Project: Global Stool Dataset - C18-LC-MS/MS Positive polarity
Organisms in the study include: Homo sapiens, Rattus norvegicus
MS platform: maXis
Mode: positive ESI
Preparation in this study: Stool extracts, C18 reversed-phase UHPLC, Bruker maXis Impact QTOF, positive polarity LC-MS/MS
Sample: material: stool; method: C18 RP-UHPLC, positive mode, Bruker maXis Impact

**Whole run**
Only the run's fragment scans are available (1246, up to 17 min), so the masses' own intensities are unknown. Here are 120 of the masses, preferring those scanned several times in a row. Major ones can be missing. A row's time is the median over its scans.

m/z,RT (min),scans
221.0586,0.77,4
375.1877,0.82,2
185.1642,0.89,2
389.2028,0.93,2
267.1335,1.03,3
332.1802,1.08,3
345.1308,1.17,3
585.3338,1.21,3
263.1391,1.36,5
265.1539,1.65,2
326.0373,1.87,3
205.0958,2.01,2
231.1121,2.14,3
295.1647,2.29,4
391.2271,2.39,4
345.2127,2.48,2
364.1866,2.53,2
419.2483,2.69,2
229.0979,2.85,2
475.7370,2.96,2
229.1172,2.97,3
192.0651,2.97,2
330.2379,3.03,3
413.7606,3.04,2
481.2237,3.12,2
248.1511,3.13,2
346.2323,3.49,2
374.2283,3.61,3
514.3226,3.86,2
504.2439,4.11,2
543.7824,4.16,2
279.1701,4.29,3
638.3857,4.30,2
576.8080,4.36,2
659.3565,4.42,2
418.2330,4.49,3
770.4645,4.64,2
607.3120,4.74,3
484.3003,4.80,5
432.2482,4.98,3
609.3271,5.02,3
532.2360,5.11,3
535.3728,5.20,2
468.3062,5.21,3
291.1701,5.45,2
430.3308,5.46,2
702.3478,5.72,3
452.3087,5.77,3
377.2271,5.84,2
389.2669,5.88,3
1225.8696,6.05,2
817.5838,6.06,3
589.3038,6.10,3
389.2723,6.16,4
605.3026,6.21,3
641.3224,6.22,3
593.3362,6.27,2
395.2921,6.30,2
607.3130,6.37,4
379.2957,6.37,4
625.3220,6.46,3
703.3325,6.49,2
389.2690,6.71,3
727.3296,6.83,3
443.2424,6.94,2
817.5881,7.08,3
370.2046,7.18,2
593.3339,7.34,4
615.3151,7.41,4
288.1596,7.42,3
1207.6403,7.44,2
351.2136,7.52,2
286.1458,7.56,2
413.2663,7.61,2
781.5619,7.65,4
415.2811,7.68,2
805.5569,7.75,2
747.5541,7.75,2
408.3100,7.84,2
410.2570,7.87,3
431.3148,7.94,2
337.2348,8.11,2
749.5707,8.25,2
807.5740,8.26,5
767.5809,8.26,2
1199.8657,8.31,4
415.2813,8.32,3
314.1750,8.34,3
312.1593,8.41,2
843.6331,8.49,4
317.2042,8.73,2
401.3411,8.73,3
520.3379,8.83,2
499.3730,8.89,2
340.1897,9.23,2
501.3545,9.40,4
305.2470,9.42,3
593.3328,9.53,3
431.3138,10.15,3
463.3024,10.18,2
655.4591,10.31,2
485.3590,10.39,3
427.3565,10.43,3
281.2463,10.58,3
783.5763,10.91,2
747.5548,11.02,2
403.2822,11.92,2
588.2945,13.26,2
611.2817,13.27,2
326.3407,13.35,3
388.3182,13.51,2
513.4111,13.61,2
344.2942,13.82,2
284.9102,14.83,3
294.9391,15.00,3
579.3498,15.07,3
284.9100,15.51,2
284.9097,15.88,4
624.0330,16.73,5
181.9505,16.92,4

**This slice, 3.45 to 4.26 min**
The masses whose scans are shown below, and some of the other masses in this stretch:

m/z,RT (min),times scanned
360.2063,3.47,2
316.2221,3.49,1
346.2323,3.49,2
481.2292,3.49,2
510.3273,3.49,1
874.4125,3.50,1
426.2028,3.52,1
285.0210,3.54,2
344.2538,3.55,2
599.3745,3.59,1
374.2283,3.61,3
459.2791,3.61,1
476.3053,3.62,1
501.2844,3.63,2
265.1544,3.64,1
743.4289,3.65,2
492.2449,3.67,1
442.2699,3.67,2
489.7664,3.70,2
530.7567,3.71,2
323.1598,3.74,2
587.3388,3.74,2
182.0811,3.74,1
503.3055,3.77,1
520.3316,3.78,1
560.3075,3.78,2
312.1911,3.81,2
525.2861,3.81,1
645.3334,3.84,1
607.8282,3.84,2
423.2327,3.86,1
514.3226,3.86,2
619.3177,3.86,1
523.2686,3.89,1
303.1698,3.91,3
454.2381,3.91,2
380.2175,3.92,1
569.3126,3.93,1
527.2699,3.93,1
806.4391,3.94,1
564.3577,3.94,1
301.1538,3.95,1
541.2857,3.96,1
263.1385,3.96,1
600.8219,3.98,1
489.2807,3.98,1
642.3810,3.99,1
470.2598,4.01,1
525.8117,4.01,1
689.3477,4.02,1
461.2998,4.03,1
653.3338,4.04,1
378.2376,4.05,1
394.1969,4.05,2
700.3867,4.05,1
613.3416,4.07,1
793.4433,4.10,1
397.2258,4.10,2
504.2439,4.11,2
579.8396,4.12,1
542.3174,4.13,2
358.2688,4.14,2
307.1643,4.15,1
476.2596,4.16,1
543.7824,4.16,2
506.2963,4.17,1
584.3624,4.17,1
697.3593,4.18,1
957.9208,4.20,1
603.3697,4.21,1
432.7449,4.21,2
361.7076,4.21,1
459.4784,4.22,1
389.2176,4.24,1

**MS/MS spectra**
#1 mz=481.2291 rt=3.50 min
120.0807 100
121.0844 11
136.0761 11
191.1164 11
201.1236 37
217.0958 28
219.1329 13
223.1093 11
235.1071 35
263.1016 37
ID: Likely formula C22H32N4O8 ([M+H]+, ion C22H33N4O8+). Likely class: Polypeptides.
Structure candidates for C22H32N4O8 [M+H]+, most likely first:
  0.07 CCC(C)C(NC(=O)C(CO)NC(=O)C(Cc1ccccc1)NC(=O)C(N)CC(=O)O)C(=O)O
  0.04 CC(C)CC(NC(=O)C(CC(=O)O)NC(=O)C(N)Cc1ccccc1)C(=O)NC(CO)C(=O)O (in silico)
  0.03 CC(C)CC(NC(=O)C(Cc1ccccc1)NC(=O)C(N)CC(=O)O)C(=O)NC(CO)C(=O)O (in silico)
  0.86 something else
Peaks:
  120.0807 C8H10N+
  136.0761 C8H10NO+
  191.1164 C11H15N2O+
  201.1236 C9H17N2O3+
  217.0958 C12H13N2O2+
  219.1329 C9H19N2O4+
  223.1093 C14H13N3+•
  235.1071 C12H15N2O3+
  263.1016 C13H15N2O4+

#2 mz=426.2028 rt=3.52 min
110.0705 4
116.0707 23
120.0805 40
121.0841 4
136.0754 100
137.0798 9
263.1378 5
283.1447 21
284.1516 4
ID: Likely Phe-Tyr-Pro, NC(Cc1ccccc1)C(=O)NC(Cc1ccc(O)cc1)C(=O)N1CCCC1C(=O)O or a close isomer (C23H27N3O5, [M+H]+).
Peaks:
  110.0705 C5H8N3+
  116.0707 C5H10NO2+
  120.0805 C8H10N+
  136.0754 C8H10NO+
  263.1378 C14H19N2O3+
  283.1447 C17H19N2O2+

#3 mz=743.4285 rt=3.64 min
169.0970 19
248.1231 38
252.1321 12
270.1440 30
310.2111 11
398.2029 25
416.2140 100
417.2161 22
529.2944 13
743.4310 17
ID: Likely formula C33H58N8O11 ([M+H]+, ion C33H59N8O11+). Likely class: Polypeptides.
Peaks:
  169.0970 C8H13N2O2+
  310.2111 C16H28N3O3+
  743.4310 C33H59N8O11+ (precursor)

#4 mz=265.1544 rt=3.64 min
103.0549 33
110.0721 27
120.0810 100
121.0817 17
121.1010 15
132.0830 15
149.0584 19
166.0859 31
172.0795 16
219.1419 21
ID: Ion formula probably C14H21N2O3+. May be an in-source fragment.
Peaks:
  103.0549 C8H7+
  120.0810 C8H10N+
  121.1010 C9H13+
  149.0584 C9H9O2+
  166.0859 C9H12NO2+ (C5H9NO lost)

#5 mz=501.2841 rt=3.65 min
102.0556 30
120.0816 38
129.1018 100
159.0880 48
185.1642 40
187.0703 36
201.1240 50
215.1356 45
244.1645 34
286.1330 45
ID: By mass alone: 120.0816 C8H10N+, 102.0556 C4H8NO2+.

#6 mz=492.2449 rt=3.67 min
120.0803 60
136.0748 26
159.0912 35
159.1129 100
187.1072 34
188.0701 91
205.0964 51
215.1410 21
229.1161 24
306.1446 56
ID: Likely formula C23H33N5O7 ([M+H]+, ion C23H34N5O7+).
Structure candidates for C23H33N5O7 [M+H]+, most likely first:
  0.21 CC(C)C(NC(=O)C(N)CO)C(=O)NC(C(=O)NC(Cc1c[nH]c2ccccc12)C(=O)O)C(C)O (in silico)
  0.79 something else
Peaks:
  120.0803 C8H10N+
  136.0748 C8H10NO+
  159.0912 C10H11N2+
  159.1129 C7H15N2O2+
  187.1072 C8H15N2O3+
  188.0701 C11H10NO2+
  205.0964 C11H13N2O2+
  306.1446 C15H20N3O4+

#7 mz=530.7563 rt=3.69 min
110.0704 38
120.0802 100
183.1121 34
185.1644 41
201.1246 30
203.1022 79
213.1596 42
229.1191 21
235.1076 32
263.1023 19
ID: By mass alone: 120.0802 C8H10N+.

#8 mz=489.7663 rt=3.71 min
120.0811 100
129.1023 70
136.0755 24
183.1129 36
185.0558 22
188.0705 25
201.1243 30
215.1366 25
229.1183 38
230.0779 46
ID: By mass alone: 120.0811 C8H10N+.

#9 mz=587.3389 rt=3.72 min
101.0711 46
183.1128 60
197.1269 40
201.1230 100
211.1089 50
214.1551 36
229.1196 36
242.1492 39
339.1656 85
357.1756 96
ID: Likely formula C26H46N6O9 ([M+H]+, ion C26H47N6O9+).
Peaks:
  101.0711 C4H9N2O+
  183.1128 C9H15N2O2+
  201.1230 C9H17N2O3+
  211.1089 C10H15N2O3+
  214.1551 C10H20N3O2+
  242.1492 C11H20N3O3+
  357.1756 C15H25N4O6+

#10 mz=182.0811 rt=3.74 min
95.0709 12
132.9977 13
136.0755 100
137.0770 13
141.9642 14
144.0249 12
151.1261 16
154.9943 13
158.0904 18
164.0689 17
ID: Likely formula C9H11NO3 ([M+H]+, ion C9H12NO3+). Some main peaks are unassigned, so the spectrum may be mixed.

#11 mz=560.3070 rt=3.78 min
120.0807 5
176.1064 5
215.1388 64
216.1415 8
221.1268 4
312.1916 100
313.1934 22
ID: Likely formula C28H41N5O7 ([M+H]+, ion C28H42N5O7+).
Structure candidates for C28H41N5O7 [M+H]+, most likely first:
  0.22 CC(C)C(NC(=O)C1CCCN1C(=O)C1CCCN1C(=O)C(NC(=O)C(N)Cc1ccccc1)C(C)O)C(=O)O (in silico)
  0.78 something else
Peaks:
  120.0807 C8H10N+
  176.1064 C11H14NO+
  215.1388 C10H19N2O3+
  312.1916 C15H26N3O4+

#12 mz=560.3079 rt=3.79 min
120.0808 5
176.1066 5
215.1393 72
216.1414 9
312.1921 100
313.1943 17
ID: Likely formula C28H41N5O7 ([M+H]+, ion C28H42N5O7+). Likely class: Polypeptides.
Structure candidates for C28H41N5O7 [M+H]+, most likely first:
  0.22 CC(C)C(NC(=O)C1CCCN1C(=O)C1CCCN1C(=O)C(NC(=O)C(N)Cc1ccccc1)C(C)O)C(=O)O (in silico)
  0.78 something else
Peaks:
  120.0808 C8H10N+
  176.1066 C11H14NO+
  215.1393 C10H19N2O3+
  312.1921 C15H26N3O4+

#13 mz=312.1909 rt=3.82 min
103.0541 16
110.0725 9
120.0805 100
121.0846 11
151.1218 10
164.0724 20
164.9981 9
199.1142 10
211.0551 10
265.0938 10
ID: By mass alone: 120.0805 C8H10N+, 103.0541 C8H7+. Candidate ion formulas, none certain: C15H26N3O4+, score 0.12.

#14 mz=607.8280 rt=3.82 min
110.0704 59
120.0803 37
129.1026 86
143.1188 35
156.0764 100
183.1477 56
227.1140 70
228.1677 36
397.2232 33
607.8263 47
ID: By mass alone: 143.1188 C7H15N2O+, 129.1026 C6H13N2O+, 120.0803 C8H10N+.

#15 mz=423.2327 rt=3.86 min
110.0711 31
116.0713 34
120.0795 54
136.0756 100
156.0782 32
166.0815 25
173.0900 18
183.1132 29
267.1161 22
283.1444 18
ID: By mass alone: 116.0713 C5H10NO2+.

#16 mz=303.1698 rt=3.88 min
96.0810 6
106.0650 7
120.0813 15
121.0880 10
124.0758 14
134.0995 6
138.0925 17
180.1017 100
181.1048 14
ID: Likely formula C17H22N2O3 ([M+H]+, ion C17H23N2O3+). This scan alone may not settle the call.
Peaks:
  96.0810 C6H10N+
  106.0650 C7H8N+
  120.0813 C8H10N+
  121.0880 C8H11N+•
  124.0758 C7H10NO+
  180.1017 C10H14NO2+

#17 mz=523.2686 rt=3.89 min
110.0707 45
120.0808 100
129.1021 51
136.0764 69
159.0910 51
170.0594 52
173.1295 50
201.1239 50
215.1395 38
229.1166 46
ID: By mass alone: 159.0910 C10H11N2+, 136.0764 C8H10NO+, 120.0808 C8H10N+.

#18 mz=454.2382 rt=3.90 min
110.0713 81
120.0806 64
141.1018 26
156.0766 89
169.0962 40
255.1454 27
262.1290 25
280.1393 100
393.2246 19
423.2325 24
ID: By mass alone: 120.0806 C8H10N+. Candidate ion formulas, none certain: C18H36N3O10+, score 0.14.

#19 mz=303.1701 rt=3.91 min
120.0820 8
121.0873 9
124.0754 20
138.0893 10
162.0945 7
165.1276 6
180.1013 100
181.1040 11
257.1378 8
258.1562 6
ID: Ion formula probably C17H23N2O3+.
Peaks:
  124.0754 C7H10NO+
  165.1276 C11H17O+
  180.1013 C10H14NO2+

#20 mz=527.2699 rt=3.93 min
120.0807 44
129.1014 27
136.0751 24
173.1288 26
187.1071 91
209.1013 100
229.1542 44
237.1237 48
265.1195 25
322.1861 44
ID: By mass alone: 120.0807 C8H10N+.

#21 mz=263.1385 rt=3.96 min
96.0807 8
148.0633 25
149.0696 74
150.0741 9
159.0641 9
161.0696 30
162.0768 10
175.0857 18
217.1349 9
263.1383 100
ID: Likely formula C14H18N2O3 ([M+H]+, ion C14H19N2O3+).
Peaks:
  96.0807 C6H10N+
  148.0633 C8H8N2O+•
  149.0696 C8H9N2O+
  161.0696 C9H9N2O+
  175.0857 C10H11N2O+ (C4H8O2 lost)
  263.1383 C14H19N2O3+ (precursor)

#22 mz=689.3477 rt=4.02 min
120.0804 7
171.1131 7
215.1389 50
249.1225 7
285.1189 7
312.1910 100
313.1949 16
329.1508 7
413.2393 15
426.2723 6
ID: Likely formula C33H48N6O10 ([M+H]+, ion C33H49N6O10+). Likely class: Polypeptides.
Structure candidates for C33H48N6O10 [M+H]+, most likely first:
  0.21 CC(C)C(NC(=O)C1CCCN1C(=O)C1CCCN1C(=O)C(NC(=O)C(Cc1ccccc1)NC(=O)C(N)CCC(=O)O)C(C)O)C(=O)O (in silico)
  0.79 something else
Peaks:
  120.0804 C8H10N+
  171.1131 C8H15N2O2+
  215.1389 C10H19N2O3+
  249.1225 C13H17N2O3+
  312.1910 C15H26N3O4+

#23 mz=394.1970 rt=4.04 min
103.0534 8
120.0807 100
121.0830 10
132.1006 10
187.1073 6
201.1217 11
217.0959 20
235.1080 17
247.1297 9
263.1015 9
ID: Likely formula C19H27N3O6 ([M+H]+, ion C19H28N3O6+). Likely class: Polypeptides.
Structure candidates for C19H27N3O6 [M+H]+, most likely first:
  0.19 Phe-Asp-Ile, CCC(C)C(NC(=O)C(CC(=O)O)NC(=O)C(N)Cc1ccccc1)C(=O)O
  0.13 Phe-Asp-Leu, CC(C)CC(NC(=O)C(CC(=O)O)NC(=O)C(N)Cc1ccccc1)C(=O)O
  0.68 something else
Peaks:
  103.0534 C8H7+
  120.0807 C8H10N+
  132.1006 C6H14NO2+
  187.1073 C8H15N2O3+
  201.1217 C9H17N2O3+
  217.0959 C12H13N2O2+
  235.1080 C12H15N2O3+
  247.1297 C10H19N2O5+
  263.1015 C13H15N2O4+

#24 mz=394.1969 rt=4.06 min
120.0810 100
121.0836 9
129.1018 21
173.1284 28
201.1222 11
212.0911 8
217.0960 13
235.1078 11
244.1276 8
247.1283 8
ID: Tentatively Phe-Asp-Ile, CCC(C)C(NC(=O)C(CC(=O)O)NC(=O)C(N)Cc1ccccc1)C(=O)O or a related isomer (C19H27N3O6, [M+H]+).
Structure candidates for C19H27N3O6 [M+H]+, most likely first:
  0.23 Phe-Asp-Ile, CCC(C)C(NC(=O)C(CC(=O)O)NC(=O)C(N)Cc1ccccc1)C(=O)O
  0.07 Asp-Phe-Leu, CC(C)CC(NC(=O)C(Cc1ccccc1)NC(=O)C(N)CC(=O)O)C(=O)O
  0.07 Phe-Asp-Leu, CC(C)CC(NC(=O)C(CC(=O)O)NC(=O)C(N)Cc1ccccc1)C(=O)O
  0.07 Asp-Leu-Phe, CC(C)CC(NC(=O)C(N)CC(=O)O)C(=O)NC(Cc1ccccc1)C(=O)O
  0.56 something else
Peaks:
  120.0810 C8H10N+
  129.1018 C6H13N2O+
  173.1284 C8H17N2O2+
  201.1222 C9H17N2O3+
  212.0911 C10H14NO4+
  217.0960 C12H13N2O2+
  235.1078 C12H15N2O3+
  244.1276 C10H18N3O4+
  247.1283 C10H19N2O5+

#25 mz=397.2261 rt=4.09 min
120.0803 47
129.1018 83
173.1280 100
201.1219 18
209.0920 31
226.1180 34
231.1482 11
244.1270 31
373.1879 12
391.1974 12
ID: By mass alone: 120.0803 C8H10N+.

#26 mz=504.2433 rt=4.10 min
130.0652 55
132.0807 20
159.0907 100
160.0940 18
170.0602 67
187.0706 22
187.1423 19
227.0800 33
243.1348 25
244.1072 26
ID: By mass alone: 132.0807 C9H10N+, 130.0652 C9H8N+.

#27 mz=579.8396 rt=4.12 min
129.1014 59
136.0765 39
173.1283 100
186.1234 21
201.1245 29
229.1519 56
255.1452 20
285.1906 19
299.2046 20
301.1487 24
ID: By mass alone: 136.0765 C8H10NO+.

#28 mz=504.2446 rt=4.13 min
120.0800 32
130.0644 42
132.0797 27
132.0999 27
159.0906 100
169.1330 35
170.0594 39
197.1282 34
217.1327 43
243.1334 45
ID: By mass alone: 130.0644 C9H8N+.

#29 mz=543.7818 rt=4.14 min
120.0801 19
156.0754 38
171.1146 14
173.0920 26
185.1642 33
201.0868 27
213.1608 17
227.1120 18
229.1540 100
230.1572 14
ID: By mass alone: 120.0801 C8H10N+.

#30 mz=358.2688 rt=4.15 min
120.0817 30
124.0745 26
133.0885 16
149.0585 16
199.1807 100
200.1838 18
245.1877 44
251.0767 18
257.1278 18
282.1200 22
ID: Composition C18H36N3O4+; not identified further. This scan alone may not settle the call.

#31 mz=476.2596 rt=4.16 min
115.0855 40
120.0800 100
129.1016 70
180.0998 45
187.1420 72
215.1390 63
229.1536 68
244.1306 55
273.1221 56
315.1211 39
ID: By mass alone: 120.0800 C8H10N+, 115.0855 C5H11N2O+.

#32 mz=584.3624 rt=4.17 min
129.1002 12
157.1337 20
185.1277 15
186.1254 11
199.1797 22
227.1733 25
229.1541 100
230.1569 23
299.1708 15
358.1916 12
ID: Unknown.

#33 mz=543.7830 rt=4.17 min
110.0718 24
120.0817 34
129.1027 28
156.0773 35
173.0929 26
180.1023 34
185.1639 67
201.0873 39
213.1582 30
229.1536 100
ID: By mass alone: 129.1027 C6H13N2O+, 120.0817 C8H10N+.

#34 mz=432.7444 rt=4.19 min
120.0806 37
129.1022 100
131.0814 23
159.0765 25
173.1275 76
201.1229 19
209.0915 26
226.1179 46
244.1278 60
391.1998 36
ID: By mass alone: 120.0806 C8H10N+.

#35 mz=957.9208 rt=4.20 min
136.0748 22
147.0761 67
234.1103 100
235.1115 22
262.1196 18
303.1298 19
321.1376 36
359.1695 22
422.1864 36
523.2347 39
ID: No annotation.

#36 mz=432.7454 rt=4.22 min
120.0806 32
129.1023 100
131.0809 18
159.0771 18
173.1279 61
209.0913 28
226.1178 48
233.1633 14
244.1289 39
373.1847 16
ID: By mass alone: 120.0806 C8H10N+.

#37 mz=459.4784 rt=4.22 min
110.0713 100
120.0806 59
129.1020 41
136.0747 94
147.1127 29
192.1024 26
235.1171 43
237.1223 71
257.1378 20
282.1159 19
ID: By mass alone: 120.0806 C8H10N+.

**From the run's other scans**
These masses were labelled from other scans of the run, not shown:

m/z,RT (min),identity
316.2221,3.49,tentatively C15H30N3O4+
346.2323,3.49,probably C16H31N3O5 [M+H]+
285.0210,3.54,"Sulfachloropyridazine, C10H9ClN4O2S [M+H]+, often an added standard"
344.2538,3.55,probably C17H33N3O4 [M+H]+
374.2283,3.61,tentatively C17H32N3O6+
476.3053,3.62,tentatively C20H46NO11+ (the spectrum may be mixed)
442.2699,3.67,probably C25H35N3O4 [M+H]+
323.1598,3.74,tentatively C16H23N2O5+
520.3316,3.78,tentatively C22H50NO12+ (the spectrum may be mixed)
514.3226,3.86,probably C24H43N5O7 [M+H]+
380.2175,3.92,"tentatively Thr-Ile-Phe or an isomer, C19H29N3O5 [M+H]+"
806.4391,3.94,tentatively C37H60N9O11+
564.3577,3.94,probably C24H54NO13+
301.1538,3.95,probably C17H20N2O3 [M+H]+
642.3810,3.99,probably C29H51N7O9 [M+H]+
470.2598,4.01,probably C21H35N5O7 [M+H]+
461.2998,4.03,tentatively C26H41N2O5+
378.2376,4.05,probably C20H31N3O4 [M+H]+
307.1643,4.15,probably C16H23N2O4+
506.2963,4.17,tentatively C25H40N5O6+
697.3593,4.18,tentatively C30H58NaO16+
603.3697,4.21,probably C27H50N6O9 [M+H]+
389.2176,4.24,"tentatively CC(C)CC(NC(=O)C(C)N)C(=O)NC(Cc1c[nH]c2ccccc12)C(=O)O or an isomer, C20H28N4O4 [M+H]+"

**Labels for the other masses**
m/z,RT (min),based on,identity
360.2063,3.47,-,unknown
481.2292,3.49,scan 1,probably C22H32N4O8 [M+H]+
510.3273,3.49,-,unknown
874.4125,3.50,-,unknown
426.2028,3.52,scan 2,"likely Phe-Tyr-Pro or an isomer, C23H27N3O5 [M+H]+"
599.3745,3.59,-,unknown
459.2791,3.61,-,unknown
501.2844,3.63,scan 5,unknown
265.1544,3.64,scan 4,tentatively C14H21N2O3+
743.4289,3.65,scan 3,probably C33H58N8O11 [M+H]+
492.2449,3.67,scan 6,probably C23H33N5O7 [M+H]+
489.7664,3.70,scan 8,unknown
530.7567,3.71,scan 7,unknown
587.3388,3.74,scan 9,probably C26H46N6O9 [M+H]+
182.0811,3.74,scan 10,probably C9H11NO3 [M+H]+ (the spectrum may be mixed)
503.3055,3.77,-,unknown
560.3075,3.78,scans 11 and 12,probably C28H41N5O7 [M+H]+
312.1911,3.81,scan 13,unknown
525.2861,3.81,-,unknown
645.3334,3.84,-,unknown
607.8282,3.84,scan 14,unknown
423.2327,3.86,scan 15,unknown
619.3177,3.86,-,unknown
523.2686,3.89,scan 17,unknown
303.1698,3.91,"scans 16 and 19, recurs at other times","probably C17H22N2O3 [M+H]+ (perhaps background, or a peak's tail)"
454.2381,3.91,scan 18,unknown
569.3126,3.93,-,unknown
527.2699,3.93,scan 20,unknown
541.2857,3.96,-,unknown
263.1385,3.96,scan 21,probably C14H18N2O3 [M+H]+
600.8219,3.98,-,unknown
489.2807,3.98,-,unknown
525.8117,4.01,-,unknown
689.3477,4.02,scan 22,probably C33H48N6O10 [M+H]+
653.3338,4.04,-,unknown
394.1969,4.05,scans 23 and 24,"tentatively Phe-Asp-Ile or an isomer, C19H27N3O6 [M+H]+"
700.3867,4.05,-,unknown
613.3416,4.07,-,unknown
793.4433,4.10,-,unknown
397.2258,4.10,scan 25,unknown
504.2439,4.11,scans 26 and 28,unknown
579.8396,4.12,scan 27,unknown
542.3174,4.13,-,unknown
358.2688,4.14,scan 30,probably C18H36N3O4+
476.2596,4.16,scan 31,unknown
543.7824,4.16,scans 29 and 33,unknown
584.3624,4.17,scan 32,unknown
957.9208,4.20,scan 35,unknown
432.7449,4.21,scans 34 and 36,unknown
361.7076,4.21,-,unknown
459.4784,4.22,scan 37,unknown